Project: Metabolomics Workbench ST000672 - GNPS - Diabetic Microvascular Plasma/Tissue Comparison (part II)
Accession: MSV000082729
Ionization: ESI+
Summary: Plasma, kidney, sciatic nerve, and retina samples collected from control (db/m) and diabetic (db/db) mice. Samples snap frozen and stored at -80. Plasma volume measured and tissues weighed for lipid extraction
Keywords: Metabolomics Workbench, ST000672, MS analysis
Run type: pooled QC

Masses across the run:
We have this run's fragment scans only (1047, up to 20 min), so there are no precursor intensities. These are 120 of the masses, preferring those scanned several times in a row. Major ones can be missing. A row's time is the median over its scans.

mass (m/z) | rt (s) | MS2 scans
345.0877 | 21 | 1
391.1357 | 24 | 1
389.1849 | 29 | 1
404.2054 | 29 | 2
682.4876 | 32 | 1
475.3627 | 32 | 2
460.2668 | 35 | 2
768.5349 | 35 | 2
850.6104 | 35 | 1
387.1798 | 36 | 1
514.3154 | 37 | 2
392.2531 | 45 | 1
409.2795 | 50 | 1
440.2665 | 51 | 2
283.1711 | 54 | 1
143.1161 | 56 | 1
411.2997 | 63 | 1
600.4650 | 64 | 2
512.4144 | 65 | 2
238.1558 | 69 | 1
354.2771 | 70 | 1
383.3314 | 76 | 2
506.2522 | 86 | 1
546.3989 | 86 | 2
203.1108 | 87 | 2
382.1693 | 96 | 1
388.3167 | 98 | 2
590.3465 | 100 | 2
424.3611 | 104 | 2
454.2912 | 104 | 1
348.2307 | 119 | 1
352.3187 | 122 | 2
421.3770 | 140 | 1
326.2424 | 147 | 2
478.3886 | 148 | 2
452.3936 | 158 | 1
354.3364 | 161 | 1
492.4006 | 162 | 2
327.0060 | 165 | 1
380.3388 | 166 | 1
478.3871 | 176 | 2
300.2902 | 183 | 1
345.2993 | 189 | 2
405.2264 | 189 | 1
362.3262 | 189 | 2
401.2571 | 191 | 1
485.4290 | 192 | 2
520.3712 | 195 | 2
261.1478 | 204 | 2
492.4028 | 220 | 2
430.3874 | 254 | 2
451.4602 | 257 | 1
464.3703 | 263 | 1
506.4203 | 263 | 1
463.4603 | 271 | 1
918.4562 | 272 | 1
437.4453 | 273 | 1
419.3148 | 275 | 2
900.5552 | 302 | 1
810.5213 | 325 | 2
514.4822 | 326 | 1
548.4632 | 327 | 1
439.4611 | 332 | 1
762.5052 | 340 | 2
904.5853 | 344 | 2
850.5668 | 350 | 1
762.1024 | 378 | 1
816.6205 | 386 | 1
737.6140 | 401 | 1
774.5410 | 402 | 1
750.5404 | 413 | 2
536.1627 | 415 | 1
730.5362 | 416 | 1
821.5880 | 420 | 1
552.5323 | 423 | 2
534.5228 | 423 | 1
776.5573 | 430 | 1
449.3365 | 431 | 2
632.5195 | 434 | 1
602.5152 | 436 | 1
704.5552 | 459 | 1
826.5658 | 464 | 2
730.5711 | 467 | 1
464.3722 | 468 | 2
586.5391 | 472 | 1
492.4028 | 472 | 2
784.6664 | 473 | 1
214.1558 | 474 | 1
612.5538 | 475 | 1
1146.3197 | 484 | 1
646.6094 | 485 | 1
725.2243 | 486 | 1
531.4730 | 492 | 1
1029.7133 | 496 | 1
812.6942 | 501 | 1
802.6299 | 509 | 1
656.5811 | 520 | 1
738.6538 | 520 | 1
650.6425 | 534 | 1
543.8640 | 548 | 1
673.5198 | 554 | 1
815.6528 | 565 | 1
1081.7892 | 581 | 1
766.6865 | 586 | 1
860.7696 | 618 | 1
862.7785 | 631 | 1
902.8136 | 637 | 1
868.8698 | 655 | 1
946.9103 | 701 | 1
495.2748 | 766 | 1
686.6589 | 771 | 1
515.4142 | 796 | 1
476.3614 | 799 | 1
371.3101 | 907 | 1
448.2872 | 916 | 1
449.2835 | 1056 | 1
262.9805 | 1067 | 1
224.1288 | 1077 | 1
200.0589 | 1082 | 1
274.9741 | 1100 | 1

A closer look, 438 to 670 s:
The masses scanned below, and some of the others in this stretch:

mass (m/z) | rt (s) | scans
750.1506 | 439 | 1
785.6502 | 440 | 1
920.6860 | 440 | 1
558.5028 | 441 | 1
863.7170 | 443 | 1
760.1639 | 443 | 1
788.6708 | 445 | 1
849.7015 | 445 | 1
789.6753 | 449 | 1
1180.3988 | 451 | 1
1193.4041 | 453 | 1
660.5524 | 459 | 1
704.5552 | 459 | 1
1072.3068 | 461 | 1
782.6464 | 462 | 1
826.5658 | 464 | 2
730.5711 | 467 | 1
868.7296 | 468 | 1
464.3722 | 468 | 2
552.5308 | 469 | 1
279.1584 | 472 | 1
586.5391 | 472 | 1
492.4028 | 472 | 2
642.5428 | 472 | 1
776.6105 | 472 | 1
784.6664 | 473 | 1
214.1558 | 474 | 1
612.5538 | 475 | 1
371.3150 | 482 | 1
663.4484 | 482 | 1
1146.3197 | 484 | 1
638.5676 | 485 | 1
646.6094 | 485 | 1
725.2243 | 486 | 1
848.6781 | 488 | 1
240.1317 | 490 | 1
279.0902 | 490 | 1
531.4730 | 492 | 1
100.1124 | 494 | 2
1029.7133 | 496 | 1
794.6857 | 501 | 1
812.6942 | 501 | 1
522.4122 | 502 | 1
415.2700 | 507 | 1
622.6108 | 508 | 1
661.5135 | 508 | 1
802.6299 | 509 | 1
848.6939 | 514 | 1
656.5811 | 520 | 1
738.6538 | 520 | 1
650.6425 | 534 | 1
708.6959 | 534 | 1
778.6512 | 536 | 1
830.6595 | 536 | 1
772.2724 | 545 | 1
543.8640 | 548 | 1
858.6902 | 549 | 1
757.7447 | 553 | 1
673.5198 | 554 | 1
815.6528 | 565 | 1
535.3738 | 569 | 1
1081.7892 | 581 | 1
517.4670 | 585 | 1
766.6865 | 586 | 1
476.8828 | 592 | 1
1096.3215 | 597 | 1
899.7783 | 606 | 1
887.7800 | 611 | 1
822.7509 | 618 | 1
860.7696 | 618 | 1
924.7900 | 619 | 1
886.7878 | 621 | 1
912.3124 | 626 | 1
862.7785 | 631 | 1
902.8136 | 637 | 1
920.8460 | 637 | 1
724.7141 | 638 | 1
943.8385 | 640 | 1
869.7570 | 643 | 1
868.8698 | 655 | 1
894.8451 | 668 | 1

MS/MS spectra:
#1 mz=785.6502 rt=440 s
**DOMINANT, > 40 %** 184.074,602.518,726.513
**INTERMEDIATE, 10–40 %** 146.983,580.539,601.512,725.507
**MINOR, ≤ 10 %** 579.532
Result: Composition C45H90N2O6P+; not identified further.

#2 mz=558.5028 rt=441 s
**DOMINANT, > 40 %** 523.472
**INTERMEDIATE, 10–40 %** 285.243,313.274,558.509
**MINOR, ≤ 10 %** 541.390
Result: Ion formula probably C33H68NO5+.
Fragment ions: m/z 285.243 C17H33O3+; m/z 313.274 C19H37O3+; m/z 523.472 C33H63O4+ loss of H2O + NH3; m/z 558.509 C33H68NO5+ precursor

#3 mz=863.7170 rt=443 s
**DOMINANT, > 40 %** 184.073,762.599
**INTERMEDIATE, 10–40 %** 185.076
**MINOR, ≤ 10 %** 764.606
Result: Likely formula C48H96NO8P ([M+NH4]+, ion C48H100N2O8P+). Confidence 0.96. Likely class: Glycerophospholipids.
Fragment ions: m/z 184.073 C5H15NO4P+; m/z 762.599 C42H85NO8P+

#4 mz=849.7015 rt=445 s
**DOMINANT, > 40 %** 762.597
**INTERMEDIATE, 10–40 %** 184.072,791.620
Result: Composition C47H98N2O8P+; not identified further. Confidence 0.96.
Fragment ions: m/z 762.597 C42H85NO8P+ loss of C5H13N

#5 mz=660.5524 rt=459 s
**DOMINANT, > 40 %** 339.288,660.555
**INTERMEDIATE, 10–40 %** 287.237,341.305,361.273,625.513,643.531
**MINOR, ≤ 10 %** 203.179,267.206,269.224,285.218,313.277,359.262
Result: Likely formula C41H70O5 ([M+NH4]+, ion C41H74NO5+). Confidence 0.96. Likely class: Glycerolipids.
Fragment ions: m/z 203.179 C15H23+; m/z 287.237 C20H31O+; m/z 339.288 C21H39O3+; m/z 341.305 C21H41O3+; m/z 361.273 C23H37O3+; m/z 643.531 C41H71O5+ loss of NH3; m/z 660.555 C41H74NO5+ precursor

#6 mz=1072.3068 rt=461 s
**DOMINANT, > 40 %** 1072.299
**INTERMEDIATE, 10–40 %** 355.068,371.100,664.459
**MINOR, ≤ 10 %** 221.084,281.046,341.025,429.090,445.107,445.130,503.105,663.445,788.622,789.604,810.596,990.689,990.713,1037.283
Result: Likely siloxane background ion. A better scan would help confirm this. Confidence 0.93.

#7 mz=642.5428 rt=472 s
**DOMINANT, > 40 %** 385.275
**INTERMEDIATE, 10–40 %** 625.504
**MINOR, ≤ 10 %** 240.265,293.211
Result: Likely formula C41H68O4 ([M+NH4]+, ion C41H72NO4+). A better scan would help confirm this. Confidence 0.92.
Fragment ions: m/z 293.211 C18H29O3+; m/z 385.275 C25H37O3+

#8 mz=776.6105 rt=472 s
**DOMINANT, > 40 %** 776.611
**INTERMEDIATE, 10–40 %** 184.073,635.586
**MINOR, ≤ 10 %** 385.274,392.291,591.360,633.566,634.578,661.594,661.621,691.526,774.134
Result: The ion is best explained as C43H87NO8P+.
Fragment ions: m/z 184.073 C5H15NO4P+; m/z 392.291 C20H43NO4P+; m/z 634.578 C40H76NO4+; m/z 661.621 C40H86O4P+; m/z 691.526 C38H76O8P+ loss of C5H11N; m/z 776.611 C43H87NO8P+ precursor

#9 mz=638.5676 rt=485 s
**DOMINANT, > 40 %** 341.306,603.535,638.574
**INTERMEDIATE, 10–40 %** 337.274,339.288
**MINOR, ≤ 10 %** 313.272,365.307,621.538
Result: The fragments point to diacylglycerol: DG 18:0_18:2, C39H72O5, [M+NH4]+.
Fragment ions: m/z 313.272 C19H37O3+; m/z 337.274 C21H37O3+; m/z 339.288 C21H39O3+; m/z 341.306 C21H41O3+; m/z 365.307 C23H41O3+; m/z 603.535 C39H71O4+ loss of H2O + NH3; m/z 638.574 C39H76NO5+ precursor

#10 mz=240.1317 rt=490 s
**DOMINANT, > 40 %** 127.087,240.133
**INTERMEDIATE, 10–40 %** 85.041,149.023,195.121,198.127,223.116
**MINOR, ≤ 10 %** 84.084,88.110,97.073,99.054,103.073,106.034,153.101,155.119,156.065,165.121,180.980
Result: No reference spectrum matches. No formula scored well. By mass alone: 155.119 C8H15N2O+, 127.087 C6H11N2O+.

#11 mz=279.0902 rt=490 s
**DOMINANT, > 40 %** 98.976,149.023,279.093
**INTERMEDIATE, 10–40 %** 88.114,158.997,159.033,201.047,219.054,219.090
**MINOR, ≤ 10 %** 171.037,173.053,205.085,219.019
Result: Likely metal adduct ion. Confidence 0.56.

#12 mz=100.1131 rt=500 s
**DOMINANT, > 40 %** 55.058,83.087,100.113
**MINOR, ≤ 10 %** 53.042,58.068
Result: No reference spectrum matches. No formula scored well. Precursor loses NH3 to 83.087. By mass alone: 83.087 C6H11+.

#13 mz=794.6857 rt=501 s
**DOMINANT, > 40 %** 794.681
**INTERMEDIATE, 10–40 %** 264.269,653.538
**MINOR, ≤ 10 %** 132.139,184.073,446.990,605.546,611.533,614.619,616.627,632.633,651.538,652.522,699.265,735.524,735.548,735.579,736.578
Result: Likely formula C48H93NO8 ([M+H-H2O]+, ion C48H92NO7+). Confidence 0.81.
Fragment ions: m/z 132.139 C7H18NO+; m/z 264.269 C18H34N+; m/z 605.546 C39H73O4+; m/z 614.619 C42H80NO+; m/z 632.633 C42H82NO2+; m/z 653.538 C39H73O7+; m/z 794.681 C48H92NO7+ precursor

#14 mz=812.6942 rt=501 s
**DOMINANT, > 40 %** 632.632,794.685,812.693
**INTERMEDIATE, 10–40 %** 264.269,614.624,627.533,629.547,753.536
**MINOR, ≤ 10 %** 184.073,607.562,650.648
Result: Comes out with scan 13, and the two masses fit one molecule, C48H93NO8, as [M+H-H2O]+ there and [M+H]+ here. That would make the ion C48H94NO8+.
Fragment ions: m/z 264.269 C18H34N+; m/z 607.562 C39H75O4+; m/z 614.624 C42H80NO+; m/z 632.632 C42H82NO2+; m/z 650.648 C42H84NO3+; m/z 794.685 C48H92NO7+ loss of H2O; m/z 812.693 C48H94NO8+ precursor

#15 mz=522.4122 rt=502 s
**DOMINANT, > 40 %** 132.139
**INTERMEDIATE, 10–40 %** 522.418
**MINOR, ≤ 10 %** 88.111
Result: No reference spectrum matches. Ranked ion formulas (unconfirmed): C31H56NO5+, score 0.50. By mass alone: 132.139 C7H18NO+.

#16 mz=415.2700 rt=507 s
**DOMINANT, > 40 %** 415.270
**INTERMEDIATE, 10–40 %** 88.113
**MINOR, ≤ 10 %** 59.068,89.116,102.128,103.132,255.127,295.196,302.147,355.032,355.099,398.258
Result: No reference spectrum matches. No formula scored well. By mass alone: 102.128 C6H16N+, 88.113 C5H14N+.

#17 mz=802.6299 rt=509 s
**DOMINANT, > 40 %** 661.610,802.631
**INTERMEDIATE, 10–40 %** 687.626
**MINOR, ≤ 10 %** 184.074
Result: Formula only (level 4): ion C45H89NO8P+; adduct uncertain.
Fragment ions: m/z 184.074 C5H15NO4P+; m/z 661.610 C43H81O4+; m/z 802.631 C45H89NO8P+ precursor

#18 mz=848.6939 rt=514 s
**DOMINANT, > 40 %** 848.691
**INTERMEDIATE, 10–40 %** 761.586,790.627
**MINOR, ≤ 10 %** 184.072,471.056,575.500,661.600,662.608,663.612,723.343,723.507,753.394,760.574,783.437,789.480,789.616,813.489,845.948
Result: [M+Na]+ of HexCer 43:1;O2, C49H95NO8. Another ion of the same compound would help confirm this. Confidence 0.91.
Fragment ions: m/z 661.600 C39H81O7+; m/z 761.586 C44H82NaO8+ loss of C5H13N; m/z 848.691 C49H95NNaO8+ precursor

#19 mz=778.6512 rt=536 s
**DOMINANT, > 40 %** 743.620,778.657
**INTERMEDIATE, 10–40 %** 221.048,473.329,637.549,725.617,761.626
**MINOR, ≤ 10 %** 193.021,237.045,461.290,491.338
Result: Ion formula probably C47H88NO7+. The call may need more than this one scan. Confidence 0.51.
Fragment ions: m/z 743.620 C47H83O6+ loss of H2O + NH3; m/z 761.626 C47H85O7+ loss of NH3; m/z 778.657 C47H88NO7+ precursor

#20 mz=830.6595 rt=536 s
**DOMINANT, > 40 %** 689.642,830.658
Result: Composition C47H93NO8P+; not identified further. Confidence 0.95.
Fragment ions: m/z 689.642 C45H85O4+; m/z 830.658 C47H93NO8P+ precursor

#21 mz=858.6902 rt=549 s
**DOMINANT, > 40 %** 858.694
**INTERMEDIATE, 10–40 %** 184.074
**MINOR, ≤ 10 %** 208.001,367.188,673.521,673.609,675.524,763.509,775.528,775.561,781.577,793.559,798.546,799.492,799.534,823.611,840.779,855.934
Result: Lipid: PC 41:1 (C49H96NO8P, [M+H]+).
Fragment ions: m/z 184.074 C5H15NO4P+; m/z 208.001 C5H7NO6P+; m/z 367.188 C16H32O7P+; m/z 673.521 C38H74O7P+; m/z 673.609 C44H81O4+; m/z 858.694 C49H97NO8P+ precursor

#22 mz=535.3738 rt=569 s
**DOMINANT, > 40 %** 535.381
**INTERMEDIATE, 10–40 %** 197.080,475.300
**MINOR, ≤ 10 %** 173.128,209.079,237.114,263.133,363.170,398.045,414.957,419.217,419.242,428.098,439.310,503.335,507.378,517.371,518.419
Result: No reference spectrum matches. No formula scored well.

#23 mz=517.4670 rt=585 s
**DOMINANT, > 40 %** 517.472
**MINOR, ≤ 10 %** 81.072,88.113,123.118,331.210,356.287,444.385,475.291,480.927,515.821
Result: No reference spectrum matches. No formula scored well. By mass alone: 123.118 C9H15+, 88.113 C5H14N+.

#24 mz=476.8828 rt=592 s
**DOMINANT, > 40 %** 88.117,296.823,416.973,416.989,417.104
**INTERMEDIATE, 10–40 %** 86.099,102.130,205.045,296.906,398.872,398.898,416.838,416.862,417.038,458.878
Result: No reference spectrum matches. No formula scored well. Precursor loses C2H4O2 to 416.862, C6H12O6 to 296.823.

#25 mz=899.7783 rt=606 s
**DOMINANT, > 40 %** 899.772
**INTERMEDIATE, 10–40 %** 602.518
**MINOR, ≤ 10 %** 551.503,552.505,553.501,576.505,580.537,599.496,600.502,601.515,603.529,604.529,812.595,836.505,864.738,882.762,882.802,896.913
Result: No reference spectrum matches. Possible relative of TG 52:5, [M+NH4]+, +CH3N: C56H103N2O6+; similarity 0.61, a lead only. No formula scored well.

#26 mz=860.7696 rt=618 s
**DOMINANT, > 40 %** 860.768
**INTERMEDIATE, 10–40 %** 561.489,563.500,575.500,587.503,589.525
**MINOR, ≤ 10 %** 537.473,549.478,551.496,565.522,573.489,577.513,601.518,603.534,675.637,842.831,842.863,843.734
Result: Composition C54H102NO6+; not identified further. Confidence 1.00. Likely class: Glycerolipids.
Fragment ions: m/z 561.489 C36H65O4+; m/z 563.500 C36H67O4+; m/z 565.522 C36H69O4+; m/z 573.489 C37H65O4+; m/z 575.500 C37H67O4+; m/z 587.503 C38H67O4+; m/z 601.518 C39H69O4+; m/z 603.534 C39H71O4+; m/z 860.768 C54H102NO6+ precursor

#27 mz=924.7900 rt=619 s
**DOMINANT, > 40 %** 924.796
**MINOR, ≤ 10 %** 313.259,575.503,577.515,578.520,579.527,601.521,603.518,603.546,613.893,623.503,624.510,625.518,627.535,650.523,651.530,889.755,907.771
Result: Likely formula C59H102O6 ([M+NH4]+, ion C59H106NO6+). Confidence 0.94.
Fragment ions: m/z 575.503 C37H67O4+; m/z 577.515 C37H69O4+; m/z 601.521 C39H69O4+; m/z 603.518 C38H69NO4+•; m/z 603.546 C43H71O+; m/z 623.503 C41H67O4+; m/z 624.510 C41H68O4+•; m/z 625.518 C41H69O4+; m/z 627.535 C41H71O4+; m/z 650.523 C43H70O4+•; m/z 651.530 C43H71O4+; m/z 907.771 C59H103O6+ loss of NH3; m/z 924.796 C59H106NO6+ precursor

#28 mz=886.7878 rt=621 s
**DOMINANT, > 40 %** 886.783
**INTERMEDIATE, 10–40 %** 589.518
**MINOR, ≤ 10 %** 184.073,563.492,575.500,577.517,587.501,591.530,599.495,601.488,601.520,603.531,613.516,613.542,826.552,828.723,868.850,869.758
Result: Composition C56H104NO6+; not identified further. Confidence 1.00.
Fragment ions: m/z 575.500 C37H67O4+; m/z 577.517 C37H69O4+; m/z 587.501 C38H67O4+; m/z 589.518 C38H69O4+; m/z 599.495 C38H65NO4+•; m/z 601.520 C39H69O4+; m/z 603.531 C39H71O4+; m/z 613.516 C40H69O4+; m/z 613.542 C37H73O6+; m/z 828.723 C53H96O6+•; m/z 869.758 C56H101O6+ loss of NH3; m/z 886.783 C56H104NO6+ precursor

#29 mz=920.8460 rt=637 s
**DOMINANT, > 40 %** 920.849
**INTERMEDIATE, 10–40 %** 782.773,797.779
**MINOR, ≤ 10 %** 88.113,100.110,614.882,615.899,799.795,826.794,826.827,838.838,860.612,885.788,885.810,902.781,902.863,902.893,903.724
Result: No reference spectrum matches. No formula scored well. Precursor loses H2O + NH3 to 885.810. By mass alone: 88.113 C5H14N+.

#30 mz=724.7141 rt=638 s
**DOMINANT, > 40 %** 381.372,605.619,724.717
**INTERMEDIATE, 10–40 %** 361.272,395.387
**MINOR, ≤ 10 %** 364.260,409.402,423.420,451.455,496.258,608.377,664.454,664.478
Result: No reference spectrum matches. Ranked ion formulas (unconfirmed): C46H94NO4+, score 0.83. Assuming C46H94NO4+: fragment formulas: 605.619 C41H81O2+, 423.420 C28H55O2+, 409.402 C27H53O2+, 395.387 C26H51O2+, 381.372 C25H49O2+.

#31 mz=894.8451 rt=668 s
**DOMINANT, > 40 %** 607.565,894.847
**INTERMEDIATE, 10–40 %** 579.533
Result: Likely formula C56H108O6 ([M+NH4]+, ion C56H112NO6+). Confidence 1.00.
Fragment ions: m/z 579.533 C37H71O4+; m/z 607.565 C39H75O4+; m/z 894.847 C56H112NO6+ precursor

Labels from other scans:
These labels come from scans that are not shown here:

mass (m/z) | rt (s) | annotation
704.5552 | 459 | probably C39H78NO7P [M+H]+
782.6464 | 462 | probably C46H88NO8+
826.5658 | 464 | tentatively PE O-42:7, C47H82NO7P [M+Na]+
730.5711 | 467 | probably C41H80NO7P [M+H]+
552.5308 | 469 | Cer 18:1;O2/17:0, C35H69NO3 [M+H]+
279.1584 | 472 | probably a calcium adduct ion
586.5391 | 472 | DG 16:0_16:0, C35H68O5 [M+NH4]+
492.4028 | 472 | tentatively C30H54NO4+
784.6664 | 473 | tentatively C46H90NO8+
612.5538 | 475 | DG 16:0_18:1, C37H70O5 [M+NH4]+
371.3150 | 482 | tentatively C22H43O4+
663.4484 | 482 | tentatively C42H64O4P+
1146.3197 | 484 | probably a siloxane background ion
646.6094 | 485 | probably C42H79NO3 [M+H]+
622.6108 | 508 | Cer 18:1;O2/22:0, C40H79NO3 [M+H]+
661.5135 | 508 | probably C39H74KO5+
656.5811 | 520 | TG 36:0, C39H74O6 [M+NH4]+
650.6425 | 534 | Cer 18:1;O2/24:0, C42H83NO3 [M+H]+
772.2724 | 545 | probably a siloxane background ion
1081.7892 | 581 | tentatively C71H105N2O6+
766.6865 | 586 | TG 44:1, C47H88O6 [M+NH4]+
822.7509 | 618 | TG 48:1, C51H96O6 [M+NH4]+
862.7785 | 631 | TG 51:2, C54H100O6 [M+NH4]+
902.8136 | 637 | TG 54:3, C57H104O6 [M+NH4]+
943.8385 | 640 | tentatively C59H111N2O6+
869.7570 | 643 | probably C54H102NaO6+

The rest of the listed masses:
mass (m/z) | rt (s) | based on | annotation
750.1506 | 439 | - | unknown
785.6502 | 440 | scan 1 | probably C45H90N2O6P+
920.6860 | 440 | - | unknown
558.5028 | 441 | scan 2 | tentatively C33H68NO5+
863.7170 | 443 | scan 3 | probably C48H96NO8P [M+NH4]+
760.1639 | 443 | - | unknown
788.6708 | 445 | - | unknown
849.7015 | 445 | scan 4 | C47H98N2O8P+
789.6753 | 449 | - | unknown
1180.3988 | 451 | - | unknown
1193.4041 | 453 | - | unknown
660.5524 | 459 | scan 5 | probably C41H70O5 [M+NH4]+
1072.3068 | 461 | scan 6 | probably a siloxane background ion
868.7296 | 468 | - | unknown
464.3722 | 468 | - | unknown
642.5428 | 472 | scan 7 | probably C41H68O4 [M+NH4]+
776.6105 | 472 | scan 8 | C43H87NO8P+
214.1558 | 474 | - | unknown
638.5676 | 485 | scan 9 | DG 18:0_18:2, C39H72O5 [M+NH4]+
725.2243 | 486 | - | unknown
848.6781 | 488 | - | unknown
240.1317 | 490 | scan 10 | unknown
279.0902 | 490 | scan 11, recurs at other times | probably a metal adduct ion (perhaps background, or a peak's tail)
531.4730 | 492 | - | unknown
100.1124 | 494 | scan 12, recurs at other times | unknown (perhaps background, or a peak's tail)
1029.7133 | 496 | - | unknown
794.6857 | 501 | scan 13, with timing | probably [M+H-H2O]+ of the molecule that gives 812.6942 (C48H93NO8)
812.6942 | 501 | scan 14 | probably C48H93NO8 [M+H]+
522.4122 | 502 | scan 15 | unknown
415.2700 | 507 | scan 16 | unknown
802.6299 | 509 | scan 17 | C45H89NO8P+
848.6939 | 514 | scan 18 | likely HexCer 43:1;O2, C49H95NO8 [M+Na]+
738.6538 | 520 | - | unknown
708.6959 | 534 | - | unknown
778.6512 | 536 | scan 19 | tentatively C47H88NO7+
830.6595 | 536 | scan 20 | C47H93NO8P+
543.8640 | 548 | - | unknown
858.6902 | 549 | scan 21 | PC 41:1, C49H96NO8P [M+H]+
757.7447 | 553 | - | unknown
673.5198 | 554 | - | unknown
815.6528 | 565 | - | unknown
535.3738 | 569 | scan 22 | unknown
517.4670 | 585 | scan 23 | unknown
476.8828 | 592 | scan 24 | unknown
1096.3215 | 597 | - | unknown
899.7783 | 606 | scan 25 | unknown
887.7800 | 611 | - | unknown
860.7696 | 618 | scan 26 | C54H102NO6+
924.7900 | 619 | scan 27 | probably C59H102O6 [M+NH4]+
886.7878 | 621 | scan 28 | C56H104NO6+
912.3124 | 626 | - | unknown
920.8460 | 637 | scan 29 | unknown
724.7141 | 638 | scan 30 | unknown
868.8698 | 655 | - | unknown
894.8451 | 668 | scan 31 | probably C56H108O6 [M+NH4]+

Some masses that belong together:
- At 501 s, 2 masses probably come from one molecule, C48H93NO8: 812.6942 [M+H]+ and 794.6857 [M+H-H2O]+.